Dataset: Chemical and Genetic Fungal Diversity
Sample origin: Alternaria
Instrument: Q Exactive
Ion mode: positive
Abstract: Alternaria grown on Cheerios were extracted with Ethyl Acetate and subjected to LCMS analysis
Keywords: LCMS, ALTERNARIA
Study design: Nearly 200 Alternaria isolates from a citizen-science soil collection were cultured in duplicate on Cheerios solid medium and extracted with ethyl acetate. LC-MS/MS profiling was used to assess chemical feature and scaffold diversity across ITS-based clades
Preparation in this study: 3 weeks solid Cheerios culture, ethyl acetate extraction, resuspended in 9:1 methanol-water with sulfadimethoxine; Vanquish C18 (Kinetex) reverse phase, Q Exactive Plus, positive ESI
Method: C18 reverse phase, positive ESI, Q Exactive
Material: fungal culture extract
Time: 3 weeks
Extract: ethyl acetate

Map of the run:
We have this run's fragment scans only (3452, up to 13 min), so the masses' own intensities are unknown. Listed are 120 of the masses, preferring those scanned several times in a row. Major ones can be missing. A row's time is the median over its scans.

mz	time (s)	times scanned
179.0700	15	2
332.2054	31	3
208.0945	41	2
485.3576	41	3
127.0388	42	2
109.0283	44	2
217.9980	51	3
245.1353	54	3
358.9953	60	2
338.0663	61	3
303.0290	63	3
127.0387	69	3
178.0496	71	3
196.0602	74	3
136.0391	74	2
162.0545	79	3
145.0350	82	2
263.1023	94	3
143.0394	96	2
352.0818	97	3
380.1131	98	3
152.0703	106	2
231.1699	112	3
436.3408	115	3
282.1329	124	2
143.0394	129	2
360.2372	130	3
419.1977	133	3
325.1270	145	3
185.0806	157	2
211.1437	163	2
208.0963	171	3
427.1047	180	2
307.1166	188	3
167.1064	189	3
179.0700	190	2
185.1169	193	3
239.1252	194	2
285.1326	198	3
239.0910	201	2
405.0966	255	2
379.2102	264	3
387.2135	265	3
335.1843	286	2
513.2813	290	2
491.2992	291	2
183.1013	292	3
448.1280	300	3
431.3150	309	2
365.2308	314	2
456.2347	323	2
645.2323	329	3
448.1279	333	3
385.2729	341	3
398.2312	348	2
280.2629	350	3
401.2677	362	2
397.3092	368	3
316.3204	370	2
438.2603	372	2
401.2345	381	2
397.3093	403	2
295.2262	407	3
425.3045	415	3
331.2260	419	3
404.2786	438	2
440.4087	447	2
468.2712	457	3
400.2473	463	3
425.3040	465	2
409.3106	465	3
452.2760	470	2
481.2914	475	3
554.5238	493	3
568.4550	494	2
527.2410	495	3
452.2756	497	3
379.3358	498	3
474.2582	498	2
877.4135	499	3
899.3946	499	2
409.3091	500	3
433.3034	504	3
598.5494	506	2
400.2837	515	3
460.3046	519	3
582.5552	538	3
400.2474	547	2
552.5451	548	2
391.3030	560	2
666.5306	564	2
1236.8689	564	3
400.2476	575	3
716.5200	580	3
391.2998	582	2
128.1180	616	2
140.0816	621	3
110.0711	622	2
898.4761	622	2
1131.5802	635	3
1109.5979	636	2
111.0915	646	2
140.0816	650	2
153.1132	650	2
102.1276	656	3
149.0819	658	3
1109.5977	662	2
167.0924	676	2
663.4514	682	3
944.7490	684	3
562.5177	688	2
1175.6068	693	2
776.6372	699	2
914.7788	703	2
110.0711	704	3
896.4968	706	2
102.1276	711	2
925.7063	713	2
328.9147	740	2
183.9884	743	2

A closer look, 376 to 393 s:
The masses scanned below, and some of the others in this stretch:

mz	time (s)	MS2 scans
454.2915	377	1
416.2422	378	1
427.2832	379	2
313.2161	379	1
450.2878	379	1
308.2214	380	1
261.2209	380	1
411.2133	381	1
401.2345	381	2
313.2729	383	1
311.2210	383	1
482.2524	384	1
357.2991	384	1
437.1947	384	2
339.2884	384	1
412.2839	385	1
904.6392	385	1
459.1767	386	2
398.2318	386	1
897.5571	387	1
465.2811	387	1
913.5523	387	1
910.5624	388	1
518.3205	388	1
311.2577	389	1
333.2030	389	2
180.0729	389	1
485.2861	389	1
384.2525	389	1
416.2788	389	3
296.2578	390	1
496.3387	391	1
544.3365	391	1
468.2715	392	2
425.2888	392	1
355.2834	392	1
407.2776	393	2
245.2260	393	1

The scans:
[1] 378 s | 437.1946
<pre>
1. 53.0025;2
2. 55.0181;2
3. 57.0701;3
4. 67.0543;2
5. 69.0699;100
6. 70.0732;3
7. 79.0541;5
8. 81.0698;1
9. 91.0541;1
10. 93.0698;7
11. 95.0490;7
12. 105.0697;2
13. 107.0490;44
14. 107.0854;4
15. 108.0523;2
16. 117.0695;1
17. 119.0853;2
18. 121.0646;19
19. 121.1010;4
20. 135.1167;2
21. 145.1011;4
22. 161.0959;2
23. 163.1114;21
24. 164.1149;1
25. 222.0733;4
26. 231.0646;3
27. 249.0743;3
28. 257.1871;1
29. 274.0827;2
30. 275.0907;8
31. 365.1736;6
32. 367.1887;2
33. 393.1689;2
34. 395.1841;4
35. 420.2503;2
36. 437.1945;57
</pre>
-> Tentative composition C26H29O6+. Estimated probability 0.56.
Annotated peaks: 69.0699 C5H9+; 79.0541 C6H7+; 93.0698 C7H9+; 95.0490 C6H7O+; 107.0490 C7H7O+; 121.0646 C8H9O+; 163.1114 C11H15O+; 275.0907 C15H15O5+; 365.1736 C23H25O4+ loss of C3H4O2; 437.1945 C26H29O6+ precursor

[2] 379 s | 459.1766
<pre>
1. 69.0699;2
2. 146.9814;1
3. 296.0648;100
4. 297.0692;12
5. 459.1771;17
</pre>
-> C26H28NaO6+; most likely C26H28O6 as [M+Na]+. No structure assigned. Estimated probability 0.86.
Annotated peaks: 296.0648 C15H13NaO5+•; 459.1771 C26H28NaO6+ precursor

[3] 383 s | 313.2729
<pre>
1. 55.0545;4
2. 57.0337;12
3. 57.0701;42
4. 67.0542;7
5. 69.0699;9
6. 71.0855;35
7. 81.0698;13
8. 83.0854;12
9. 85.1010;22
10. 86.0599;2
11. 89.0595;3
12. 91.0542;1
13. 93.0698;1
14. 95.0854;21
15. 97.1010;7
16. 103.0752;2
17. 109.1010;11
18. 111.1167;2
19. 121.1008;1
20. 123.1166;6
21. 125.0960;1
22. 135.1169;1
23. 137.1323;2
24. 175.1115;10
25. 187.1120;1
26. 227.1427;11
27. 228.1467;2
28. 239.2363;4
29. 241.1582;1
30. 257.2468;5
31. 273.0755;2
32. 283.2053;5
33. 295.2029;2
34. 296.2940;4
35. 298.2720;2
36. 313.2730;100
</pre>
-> The ion is C19H37O3+. Estimated probability 1.00.
Annotated peaks: 55.0545 C4H7+; 57.0337 C3H5O+; 57.0701 C4H9+; 67.0542 C5H7+; 69.0699 C5H9+; 71.0855 C5H11+; 81.0698 C6H9+; 83.0854 C6H11+; 85.1010 C6H13+; 95.0854 C7H11+; 97.1010 C7H13+; 103.0752 C5H11O2+; 109.1010 C8H13+; 111.1167 C8H15+; 123.1166 C9H15+; 137.1323 C10H17+; 239.2363 C16H31O+ loss of C3H6O2; 257.2468 C16H33O2+ loss of C3H4O; 313.2730 C19H37O3+ precursor

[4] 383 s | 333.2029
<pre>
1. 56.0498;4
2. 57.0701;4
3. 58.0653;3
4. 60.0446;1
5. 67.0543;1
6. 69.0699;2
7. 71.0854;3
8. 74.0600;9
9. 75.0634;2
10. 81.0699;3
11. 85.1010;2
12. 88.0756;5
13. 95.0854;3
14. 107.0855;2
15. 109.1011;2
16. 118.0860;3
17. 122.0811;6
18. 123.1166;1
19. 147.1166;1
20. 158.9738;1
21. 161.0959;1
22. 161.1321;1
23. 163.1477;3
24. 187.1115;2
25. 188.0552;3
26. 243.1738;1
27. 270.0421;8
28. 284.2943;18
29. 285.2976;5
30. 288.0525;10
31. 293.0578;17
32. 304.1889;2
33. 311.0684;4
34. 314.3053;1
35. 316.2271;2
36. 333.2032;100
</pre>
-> Tentative composition C18H30NaO4+. A better scan would help confirm this.

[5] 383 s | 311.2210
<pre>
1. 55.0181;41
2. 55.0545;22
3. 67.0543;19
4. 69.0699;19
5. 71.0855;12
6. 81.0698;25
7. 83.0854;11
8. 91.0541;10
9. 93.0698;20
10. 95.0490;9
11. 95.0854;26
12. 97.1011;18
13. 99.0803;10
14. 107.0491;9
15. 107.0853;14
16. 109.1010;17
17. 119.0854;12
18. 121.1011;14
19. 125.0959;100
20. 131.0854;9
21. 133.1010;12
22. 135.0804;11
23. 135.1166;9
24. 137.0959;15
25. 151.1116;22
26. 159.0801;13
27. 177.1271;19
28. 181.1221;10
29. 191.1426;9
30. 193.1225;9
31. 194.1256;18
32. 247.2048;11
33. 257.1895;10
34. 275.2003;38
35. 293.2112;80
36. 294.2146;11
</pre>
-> The ion is C18H31O4+. Estimated probability 1.00.
Annotated peaks: 55.0181 C3H3O+; 55.0545 C4H7+; 67.0543 C5H7+; 69.0699 C5H9+; 71.0855 C5H11+; 81.0698 C6H9+; 83.0854 C6H11+; 91.0541 C7H7+; 93.0698 C7H9+; 95.0490 C6H7O+; 95.0854 C7H11+; 97.1011 C7H13+; 99.0803 C6H11O+; 107.0491 C7H7O+; 107.0853 C8H11+; 109.1010 C8H13+; 119.0854 C9H11+; 125.0959 C8H13O+; 131.0854 C10H11+; 133.1010 C10H13+; 135.0804 C9H11O+; 135.1166 C10H15+; 137.0959 C9H13O+; 151.1116 C10H15O+; 159.0801 C11H11O+; 177.1271 C12H17O+; 181.1221 C11H17O2+; 191.1426 C13H19O+; 193.1225 C12H17O2+; 247.2048 C17H27O+ loss of CH2O2 + H2O; 257.1895 C18H25O+ loss of 3 H2O; 275.2003 C18H27O2+ loss of 2 H2O; 293.2112 C18H29O3+ loss of H2O

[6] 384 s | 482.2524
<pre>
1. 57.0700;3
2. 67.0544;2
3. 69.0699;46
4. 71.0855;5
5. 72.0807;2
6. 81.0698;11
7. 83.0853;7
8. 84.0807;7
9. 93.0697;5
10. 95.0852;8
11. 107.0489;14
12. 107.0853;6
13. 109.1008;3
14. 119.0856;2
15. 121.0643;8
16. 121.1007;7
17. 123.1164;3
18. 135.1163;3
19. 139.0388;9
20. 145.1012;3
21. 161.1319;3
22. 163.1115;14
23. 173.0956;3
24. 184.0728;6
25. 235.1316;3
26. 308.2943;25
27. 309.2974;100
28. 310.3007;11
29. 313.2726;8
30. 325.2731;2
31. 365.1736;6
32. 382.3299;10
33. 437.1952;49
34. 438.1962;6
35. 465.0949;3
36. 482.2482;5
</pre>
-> Tentative composition C28H36NO6+.

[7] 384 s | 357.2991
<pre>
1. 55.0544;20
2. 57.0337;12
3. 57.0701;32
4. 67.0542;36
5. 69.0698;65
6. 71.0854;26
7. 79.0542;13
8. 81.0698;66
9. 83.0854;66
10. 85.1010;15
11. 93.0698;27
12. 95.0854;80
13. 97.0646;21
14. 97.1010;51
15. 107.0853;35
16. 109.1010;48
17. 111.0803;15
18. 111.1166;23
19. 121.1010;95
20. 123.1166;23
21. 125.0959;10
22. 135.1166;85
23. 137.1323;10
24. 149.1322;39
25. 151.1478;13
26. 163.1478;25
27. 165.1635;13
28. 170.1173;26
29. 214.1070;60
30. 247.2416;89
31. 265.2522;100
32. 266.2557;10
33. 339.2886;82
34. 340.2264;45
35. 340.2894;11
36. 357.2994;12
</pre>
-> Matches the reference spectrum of MG 18:1: C21H40O4, ion [M+H]+.
Annotated peaks: 55.0544 C4H7+; 57.0337 C3H5O+; 57.0701 C4H9+; 67.0542 C5H7+; 69.0698 C5H9+; 71.0854 C5H11+; 79.0542 C6H7+; 81.0698 C6H9+; 83.0854 C6H11+; 85.1010 C6H13+; 93.0698 C7H9+; 95.0854 C7H11+; 97.0646 C6H9O+; 97.1010 C7H13+; 107.0853 C8H11+; 109.1010 C8H13+; 111.0803 C7H11O+; 111.1166 C8H15+; 123.1166 C9H15+; 125.0959 C8H13O+; 135.1166 C10H15+; 137.1323 C10H17+; 149.1322 C11H17+; 151.1478 C11H19+; 163.1478 C12H19+; 165.1635 C12H21+; 247.2416 C18H31+; 265.2522 C18H33O+ loss of C3H8O3; 339.2886 C21H39O3+ loss of H2O; 357.2994 C21H41O4+ precursor

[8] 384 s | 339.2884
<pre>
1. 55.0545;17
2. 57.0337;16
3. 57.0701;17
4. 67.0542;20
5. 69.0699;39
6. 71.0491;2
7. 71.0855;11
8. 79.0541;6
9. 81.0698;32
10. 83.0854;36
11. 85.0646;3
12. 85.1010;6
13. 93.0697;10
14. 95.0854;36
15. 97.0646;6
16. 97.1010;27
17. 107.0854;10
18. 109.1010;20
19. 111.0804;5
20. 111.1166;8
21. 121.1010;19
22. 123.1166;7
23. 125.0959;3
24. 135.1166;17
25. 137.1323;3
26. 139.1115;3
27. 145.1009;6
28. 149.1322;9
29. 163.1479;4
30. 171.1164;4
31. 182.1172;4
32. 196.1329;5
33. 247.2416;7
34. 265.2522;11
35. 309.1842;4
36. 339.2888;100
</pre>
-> Elutes with scan 7, and the two masses fit one molecule, C21H40O4, as [M+H]+ there and [M+H-H2O]+ here. So this ion is probably C21H39O3+.
Annotated peaks: 55.0545 C4H7+; 57.0337 C3H5O+; 57.0701 C4H9+; 67.0542 C5H7+; 69.0699 C5H9+; 71.0491 C4H7O+; 71.0855 C5H11+; 79.0541 C6H7+; 81.0698 C6H9+; 83.0854 C6H11+; 85.0646 C5H9O+; 85.1010 C6H13+; 93.0697 C7H9+; 95.0854 C7H11+; 97.0646 C6H9O+; 97.1010 C7H13+; 107.0854 C8H11+; 109.1010 C8H13+; 111.0804 C7H11O+; 111.1166 C8H15+; 123.1166 C9H15+; 125.0959 C8H13O+; 135.1166 C10H15+; 137.1323 C10H17+; 139.1115 C9H15O+; 145.1009 C11H13+; 149.1322 C11H17+; 163.1479 C12H19+; 171.1164 C13H15+; 247.2416 C18H31+ loss of C3H8O3; 265.2522 C18H33O+ loss of C3H6O2; 339.2888 C21H39O3+ precursor

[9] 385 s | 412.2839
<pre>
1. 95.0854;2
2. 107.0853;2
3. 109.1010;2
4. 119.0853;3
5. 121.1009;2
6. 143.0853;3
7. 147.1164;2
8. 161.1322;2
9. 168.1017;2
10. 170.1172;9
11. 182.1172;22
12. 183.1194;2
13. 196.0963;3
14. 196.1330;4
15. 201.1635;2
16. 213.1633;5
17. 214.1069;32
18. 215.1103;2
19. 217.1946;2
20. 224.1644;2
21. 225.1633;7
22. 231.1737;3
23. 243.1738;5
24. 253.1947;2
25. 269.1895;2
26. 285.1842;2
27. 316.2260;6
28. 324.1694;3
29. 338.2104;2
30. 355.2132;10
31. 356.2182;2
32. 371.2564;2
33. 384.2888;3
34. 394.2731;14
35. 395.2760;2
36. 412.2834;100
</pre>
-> The ion is C26H38NO3+. Estimated probability 0.99. Likely class: Prenol lipids.
Annotated peaks: 95.0854 C7H11+; 107.0853 C8H11+; 109.1010 C8H13+; 119.0853 C9H11+; 143.0853 C11H11+; 147.1164 C11H15+; 161.1322 C12H17+; 168.1017 C9H14NO2+; 170.1172 C9H16NO2+; 182.1172 C10H16NO2+; 196.0963 C10H14NO3+; 196.1330 C11H18NO2+; 201.1635 C15H21+; 213.1633 C16H21+; 217.1946 C16H25+; 224.1644 C13H22NO2+; 225.1633 C17H21+; 231.1737 C16H23O+; 243.1738 C17H23O+; 253.1947 C19H25+; 269.1895 C19H25O+; 285.1842 C19H25O2+; 316.2260 C20H30NO2+ loss of C6H8O; 338.2104 C22H28NO2+ loss of C4H10O; 355.2132 C22H29NO3+•; 371.2564 C24H35O3+ loss of C2H3N; 384.2888 C25H38NO2+ loss of CO; 394.2731 C26H36NO2+ loss of H2O; 412.2834 C26H38NO3+ precursor

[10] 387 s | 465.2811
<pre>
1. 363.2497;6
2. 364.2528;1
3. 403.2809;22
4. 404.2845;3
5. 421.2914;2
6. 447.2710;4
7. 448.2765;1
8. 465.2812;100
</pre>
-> C24H42NaO7+; most likely C24H42O7 as [M+Na]+. No structure assigned. Estimated probability 0.99.
Annotated peaks: 363.2497 C20H36NaO4+; 403.2809 C23H40NaO4+ loss of CH2O3; 421.2914 C23H42NaO5+ loss of CO2; 447.2710 C24H40NaO6+ loss of H2O; 465.2812 C24H42NaO7+ precursor

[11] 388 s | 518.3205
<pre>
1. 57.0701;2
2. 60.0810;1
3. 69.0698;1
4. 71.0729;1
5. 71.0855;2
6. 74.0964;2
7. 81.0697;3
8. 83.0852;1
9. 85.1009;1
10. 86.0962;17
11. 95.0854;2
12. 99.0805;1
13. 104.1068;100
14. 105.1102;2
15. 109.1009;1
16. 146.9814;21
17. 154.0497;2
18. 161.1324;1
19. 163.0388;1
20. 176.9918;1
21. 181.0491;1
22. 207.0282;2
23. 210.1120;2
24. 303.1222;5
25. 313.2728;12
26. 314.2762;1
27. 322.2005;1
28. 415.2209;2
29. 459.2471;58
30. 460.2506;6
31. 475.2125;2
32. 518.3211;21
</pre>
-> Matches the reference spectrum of LPC 16:0: C24H50NO7P, ion [M+Na]+. Branching and the place of the chain on the backbone are not determined.
Annotated peaks: 57.0701 C4H9+; 60.0810 C3H10N+; 69.0698 C5H9+; 71.0855 C5H11+; 81.0697 C6H9+; 83.0852 C6H11+; 85.1009 C6H13+; 86.0962 C5H12N+; 95.0854 C7H11+; 104.1068 C5H14NO+; 109.1009 C8H13+; 146.9814 C2H5NaO4P+; 176.9918 C3H7NaO5P+; 313.2728 C19H37O3+; 415.2209 C19H37NaO6P+; 459.2471 C21H41NaO7P+ loss of C3H9N; 518.3211 C24H50NNaO7P+ precursor

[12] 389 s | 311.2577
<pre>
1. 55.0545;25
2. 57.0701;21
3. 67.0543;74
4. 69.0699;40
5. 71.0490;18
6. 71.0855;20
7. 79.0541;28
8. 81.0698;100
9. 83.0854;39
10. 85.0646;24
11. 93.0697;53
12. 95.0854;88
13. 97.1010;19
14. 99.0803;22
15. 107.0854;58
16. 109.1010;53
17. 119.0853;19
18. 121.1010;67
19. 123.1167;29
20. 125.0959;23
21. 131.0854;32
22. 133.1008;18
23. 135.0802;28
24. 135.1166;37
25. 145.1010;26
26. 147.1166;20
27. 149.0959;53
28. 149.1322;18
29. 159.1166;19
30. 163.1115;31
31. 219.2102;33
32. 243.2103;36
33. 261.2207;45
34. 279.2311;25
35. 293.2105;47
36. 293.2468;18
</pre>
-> The ion is C19H35O3+. Estimated probability 1.00.
Annotated peaks: 55.0545 C4H7+; 57.0701 C4H9+; 67.0543 C5H7+; 69.0699 C5H9+; 71.0490 C4H7O+; 71.0855 C5H11+; 79.0541 C6H7+; 81.0698 C6H9+; 83.0854 C6H11+; 85.0646 C5H9O+; 93.0697 C7H9+; 95.0854 C7H11+; 97.1010 C7H13+; 99.0803 C6H11O+; 107.0854 C8H11+; 109.1010 C8H13+; 119.0853 C9H11+; 123.1167 C9H15+; 125.0959 C8H13O+; 131.0854 C10H11+; 133.1008 C10H13+; 135.0802 C9H11O+; 135.1166 C10H15+; 145.1010 C11H13+; 147.1166 C11H15+; 149.0959 C10H13O+; 149.1322 C11H17+; 159.1166 C12H15+; 163.1115 C11H15O+; 219.2102 C16H27+ loss of C3H8O3; 243.2103 C18H27+; 261.2207 C18H29O+; 279.2311 C18H31O2+ loss of CH4O; 293.2468 C19H33O2+ loss of H2O

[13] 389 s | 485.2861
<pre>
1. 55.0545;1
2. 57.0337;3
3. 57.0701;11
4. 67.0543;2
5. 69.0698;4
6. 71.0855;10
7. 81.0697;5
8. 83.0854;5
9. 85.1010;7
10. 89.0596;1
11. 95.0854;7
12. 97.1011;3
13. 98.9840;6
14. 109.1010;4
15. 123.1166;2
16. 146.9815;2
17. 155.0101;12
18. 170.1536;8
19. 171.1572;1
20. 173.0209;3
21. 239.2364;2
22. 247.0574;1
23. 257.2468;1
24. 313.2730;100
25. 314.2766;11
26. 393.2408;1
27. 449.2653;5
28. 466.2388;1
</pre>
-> Level 3: C22H45O9P | [M+H]+ | LPG 16:0 or isomer. The spectrum gives chain length, not branching or attachment site.
Annotated peaks: 109.1010 C8H13+; 155.0101 C3H8O5P+; 173.0209 C3H10O6P+; 239.2364 C16H31O+; 247.0574 C6H16O8P+; 257.2468 C16H33O2+; 313.2730 C19H37O3+; 449.2653 C22H42O7P+ loss of 2 H2O

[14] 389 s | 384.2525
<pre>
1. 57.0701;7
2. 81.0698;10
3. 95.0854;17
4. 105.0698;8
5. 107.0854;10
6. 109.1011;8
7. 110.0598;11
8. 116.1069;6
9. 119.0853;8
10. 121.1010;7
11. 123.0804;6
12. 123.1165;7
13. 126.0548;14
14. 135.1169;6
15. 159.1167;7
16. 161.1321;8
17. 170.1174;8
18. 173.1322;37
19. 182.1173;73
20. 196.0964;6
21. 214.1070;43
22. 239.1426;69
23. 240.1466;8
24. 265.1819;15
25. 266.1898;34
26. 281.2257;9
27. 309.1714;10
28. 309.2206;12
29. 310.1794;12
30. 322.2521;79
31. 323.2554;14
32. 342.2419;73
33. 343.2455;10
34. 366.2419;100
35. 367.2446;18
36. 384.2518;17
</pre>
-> Tentative composition C24H34NO3+. Estimated probability 0.81.
Annotated peaks: 57.0701 C4H9+; 81.0698 C6H9+; 95.0854 C7H11+; 105.0698 C8H9+; 107.0854 C8H11+; 109.1011 C8H13+; 110.0598 C6H8NO+; 116.1069 C6H14NO+; 119.0853 C9H11+; 123.0804 C8H11O+; 123.1165 C9H15+; 126.0548 C6H8NO2+; 135.1169 C10H15+; 159.1167 C12H15+; 161.1321 C12H17+; 170.1174 C9H16NO2+; 173.1322 C13H17+; 182.1173 C10H16NO2+; 196.0964 C10H14NO3+; 239.1426 C17H19O+; 265.1819 C19H23N+•; 266.1898 C19H24N+; 281.2257 C21H29+; 309.1714 C20H23NO2+•; 309.2206 C22H29O+ loss of C2H5NO2; 310.1794 C20H24NO2+ loss of C4H10O; 322.2521 C23H32N+ loss of CH2O3; 342.2419 C22H32NO2+ loss of C2H2O; 366.2419 C24H32NO2+ loss of H2O; 384.2518 C24H34NO3+ precursor

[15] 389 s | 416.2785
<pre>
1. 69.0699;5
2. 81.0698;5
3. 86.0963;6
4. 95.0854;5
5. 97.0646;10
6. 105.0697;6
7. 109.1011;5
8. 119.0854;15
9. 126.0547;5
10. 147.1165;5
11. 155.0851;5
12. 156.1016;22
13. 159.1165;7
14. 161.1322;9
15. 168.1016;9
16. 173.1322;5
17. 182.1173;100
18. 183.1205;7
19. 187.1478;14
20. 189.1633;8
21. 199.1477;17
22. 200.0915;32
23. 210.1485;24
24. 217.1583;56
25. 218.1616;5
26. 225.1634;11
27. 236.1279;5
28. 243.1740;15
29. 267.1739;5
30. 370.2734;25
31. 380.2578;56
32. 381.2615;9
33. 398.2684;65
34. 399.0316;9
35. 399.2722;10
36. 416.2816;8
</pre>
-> The ion is C25H38NO4+. Estimated probability 1.00.
Annotated peaks: 69.0699 C5H9+; 81.0698 C6H9+; 86.0963 C5H12N+; 95.0854 C7H11+; 97.0646 C6H9O+; 105.0697 C8H9+; 109.1011 C8H13+; 119.0854 C9H11+; 126.0547 C6H8NO2+; 147.1165 C11H15+; 155.0851 C12H11+; 156.1016 C8H14NO2+; 159.1165 C12H15+; 161.1322 C12H17+; 168.1016 C9H14NO2+; 173.1322 C13H17+; 182.1173 C10H16NO2+; 187.1478 C14H19+; 189.1633 C14H21+; 199.1477 C15H19+; 200.0915 C9H14NO4+; 210.1485 C12H20NO2+; 217.1583 C15H21O+; 225.1634 C17H21+; 236.1279 C13H18NO3+; 243.1740 C17H23O+; 267.1739 C19H23O+; 370.2734 C24H36NO2+ loss of CH2O2; 380.2578 C25H34NO2+ loss of 2 H2O; 398.2684 C25H36NO3+ loss of H2O; 416.2816 C25H38NO4+ precursor

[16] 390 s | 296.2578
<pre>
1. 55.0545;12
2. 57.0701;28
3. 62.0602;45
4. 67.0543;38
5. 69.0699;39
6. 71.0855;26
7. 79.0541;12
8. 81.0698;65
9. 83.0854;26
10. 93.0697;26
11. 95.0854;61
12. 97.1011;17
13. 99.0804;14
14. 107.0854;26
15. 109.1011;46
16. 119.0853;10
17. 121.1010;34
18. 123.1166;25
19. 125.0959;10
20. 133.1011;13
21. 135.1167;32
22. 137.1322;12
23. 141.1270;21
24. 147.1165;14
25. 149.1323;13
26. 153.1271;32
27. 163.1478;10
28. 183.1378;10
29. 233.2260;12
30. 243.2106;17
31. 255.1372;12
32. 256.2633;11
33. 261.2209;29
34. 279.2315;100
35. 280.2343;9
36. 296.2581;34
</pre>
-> Level 3: NAE 16:2 | C18H33NO2 | [M+H]+. Double-bond position and branching are not determined.
Annotated peaks: 55.0545 C4H7+; 57.0701 C4H9+; 62.0602 C2H8NO+; 67.0543 C5H7+; 69.0699 C5H9+; 71.0855 C5H11+; 79.0541 C6H7+; 81.0698 C6H9+; 83.0854 C6H11+; 93.0697 C7H9+; 95.0854 C7H11+; 97.1011 C7H13+; 99.0804 C6H11O+; 107.0854 C8H11+; 109.1011 C8H13+; 119.0853 C9H11+; 123.1166 C9H15+; 125.0959 C8H13O+; 133.1011 C10H13+; 135.1167 C10H15+; 137.1322 C10H17+; 141.1270 C9H17O+; 147.1165 C11H15+; 149.1323 C11H17+; 153.1271 C10H17O+; 163.1478 C12H19+; 183.1378 C11H19O2+; 233.2260 C17H29+ loss of CH5NO2; 243.2106 C18H27+ loss of 2 H2O + NH3; 261.2209 C18H29O+ loss of H2O + NH3; 279.2315 C18H31O2+ loss of NH3; 296.2581 C18H34NO2+ precursor

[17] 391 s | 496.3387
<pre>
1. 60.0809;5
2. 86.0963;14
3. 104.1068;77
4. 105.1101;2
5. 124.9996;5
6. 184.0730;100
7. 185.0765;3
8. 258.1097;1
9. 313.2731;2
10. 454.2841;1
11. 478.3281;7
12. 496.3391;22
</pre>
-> Comes out with scan 11, and together they fit one molecule, C24H50NO7P, as [M+Na]+ there and [M+H]+ here. Level 3: LPC 16:0 | C24H50NO7P | [M+H]+. The spectrum gives chain length, not branching or attachment site.
Annotated peaks: 60.0809 C3H10N+; 86.0963 C5H12N+; 104.1068 C5H14NO+; 124.9996 C2H6O4P+; 184.0730 C5H15NO4P+; 478.3281 C24H49NO6P+ loss of H2O; 496.3391 C24H51NO7P+ precursor

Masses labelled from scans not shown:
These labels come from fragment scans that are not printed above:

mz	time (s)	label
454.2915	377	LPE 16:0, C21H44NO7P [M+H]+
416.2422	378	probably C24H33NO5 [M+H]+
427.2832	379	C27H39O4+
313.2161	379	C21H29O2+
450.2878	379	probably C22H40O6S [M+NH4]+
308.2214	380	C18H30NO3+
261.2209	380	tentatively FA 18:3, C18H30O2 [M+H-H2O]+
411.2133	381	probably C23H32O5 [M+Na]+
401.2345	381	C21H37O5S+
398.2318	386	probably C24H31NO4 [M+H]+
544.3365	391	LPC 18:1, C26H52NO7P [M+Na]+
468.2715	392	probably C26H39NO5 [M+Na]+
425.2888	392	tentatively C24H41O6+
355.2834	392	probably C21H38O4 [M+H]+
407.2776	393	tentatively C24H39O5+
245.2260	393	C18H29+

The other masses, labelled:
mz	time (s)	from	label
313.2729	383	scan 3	C19H37O3+
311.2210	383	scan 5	C18H31O4+
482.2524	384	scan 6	tentatively C28H36NO6+
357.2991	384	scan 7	putatively MG 18:1, C21H40O4 [M+H]+
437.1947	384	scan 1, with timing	probably [M+H]+ of the molecule that gives 459.1767 (C26H28O6)
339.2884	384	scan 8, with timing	probably [M+H-H2O]+ of the molecule that gives 357.2991 (putatively MG 18:1)
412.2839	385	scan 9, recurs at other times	C26H38NO3+ (perhaps background, or a peak's tail)
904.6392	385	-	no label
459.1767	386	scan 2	probably C26H28O6 [M+Na]+
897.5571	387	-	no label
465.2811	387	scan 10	probably C24H42O7 [M+Na]+
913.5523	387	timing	probably [2M+Na]+ of the molecule that gives 468.2715 (C26H39NO5)
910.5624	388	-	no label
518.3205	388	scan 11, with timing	probably [M+Na]+ of the molecule that gives 496.3387 (LPC 16:0)
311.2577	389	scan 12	C19H35O3+
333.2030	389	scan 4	tentatively C18H30NaO4+
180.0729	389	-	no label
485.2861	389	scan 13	tentatively LPG 16:0 or an isomer, C22H45O9P [M+H]+
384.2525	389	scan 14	tentatively C24H34NO3+
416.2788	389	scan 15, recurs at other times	C25H38NO4+ (perhaps background, or a peak's tail)
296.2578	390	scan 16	NAE 16:2, C18H33NO2 [M+H]+
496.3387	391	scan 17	LPC 16:0, C24H50NO7P [M+H]+

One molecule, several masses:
- At 384 s, 2 masses probably come from one molecule, putatively MG 18:1 (C21H40O4): 357.2991 [M+H]+ and 339.2884 [M+H-H2O]+.
- At 386 s, 2 masses probably come from one molecule, C26H28O6: 459.1767 [M+Na]+ and 437.1947 [M+H]+.
- At 391 s, 2 masses probably come from one molecule, LPC 16:0 (C24H50NO7P): 496.3387 [M+H]+ and 518.3205 [M+Na]+.
- At 392 s, 2 masses probably come from one molecule, C26H39NO5: 468.2715 [M+Na]+ and 913.5523 [2M+Na]+.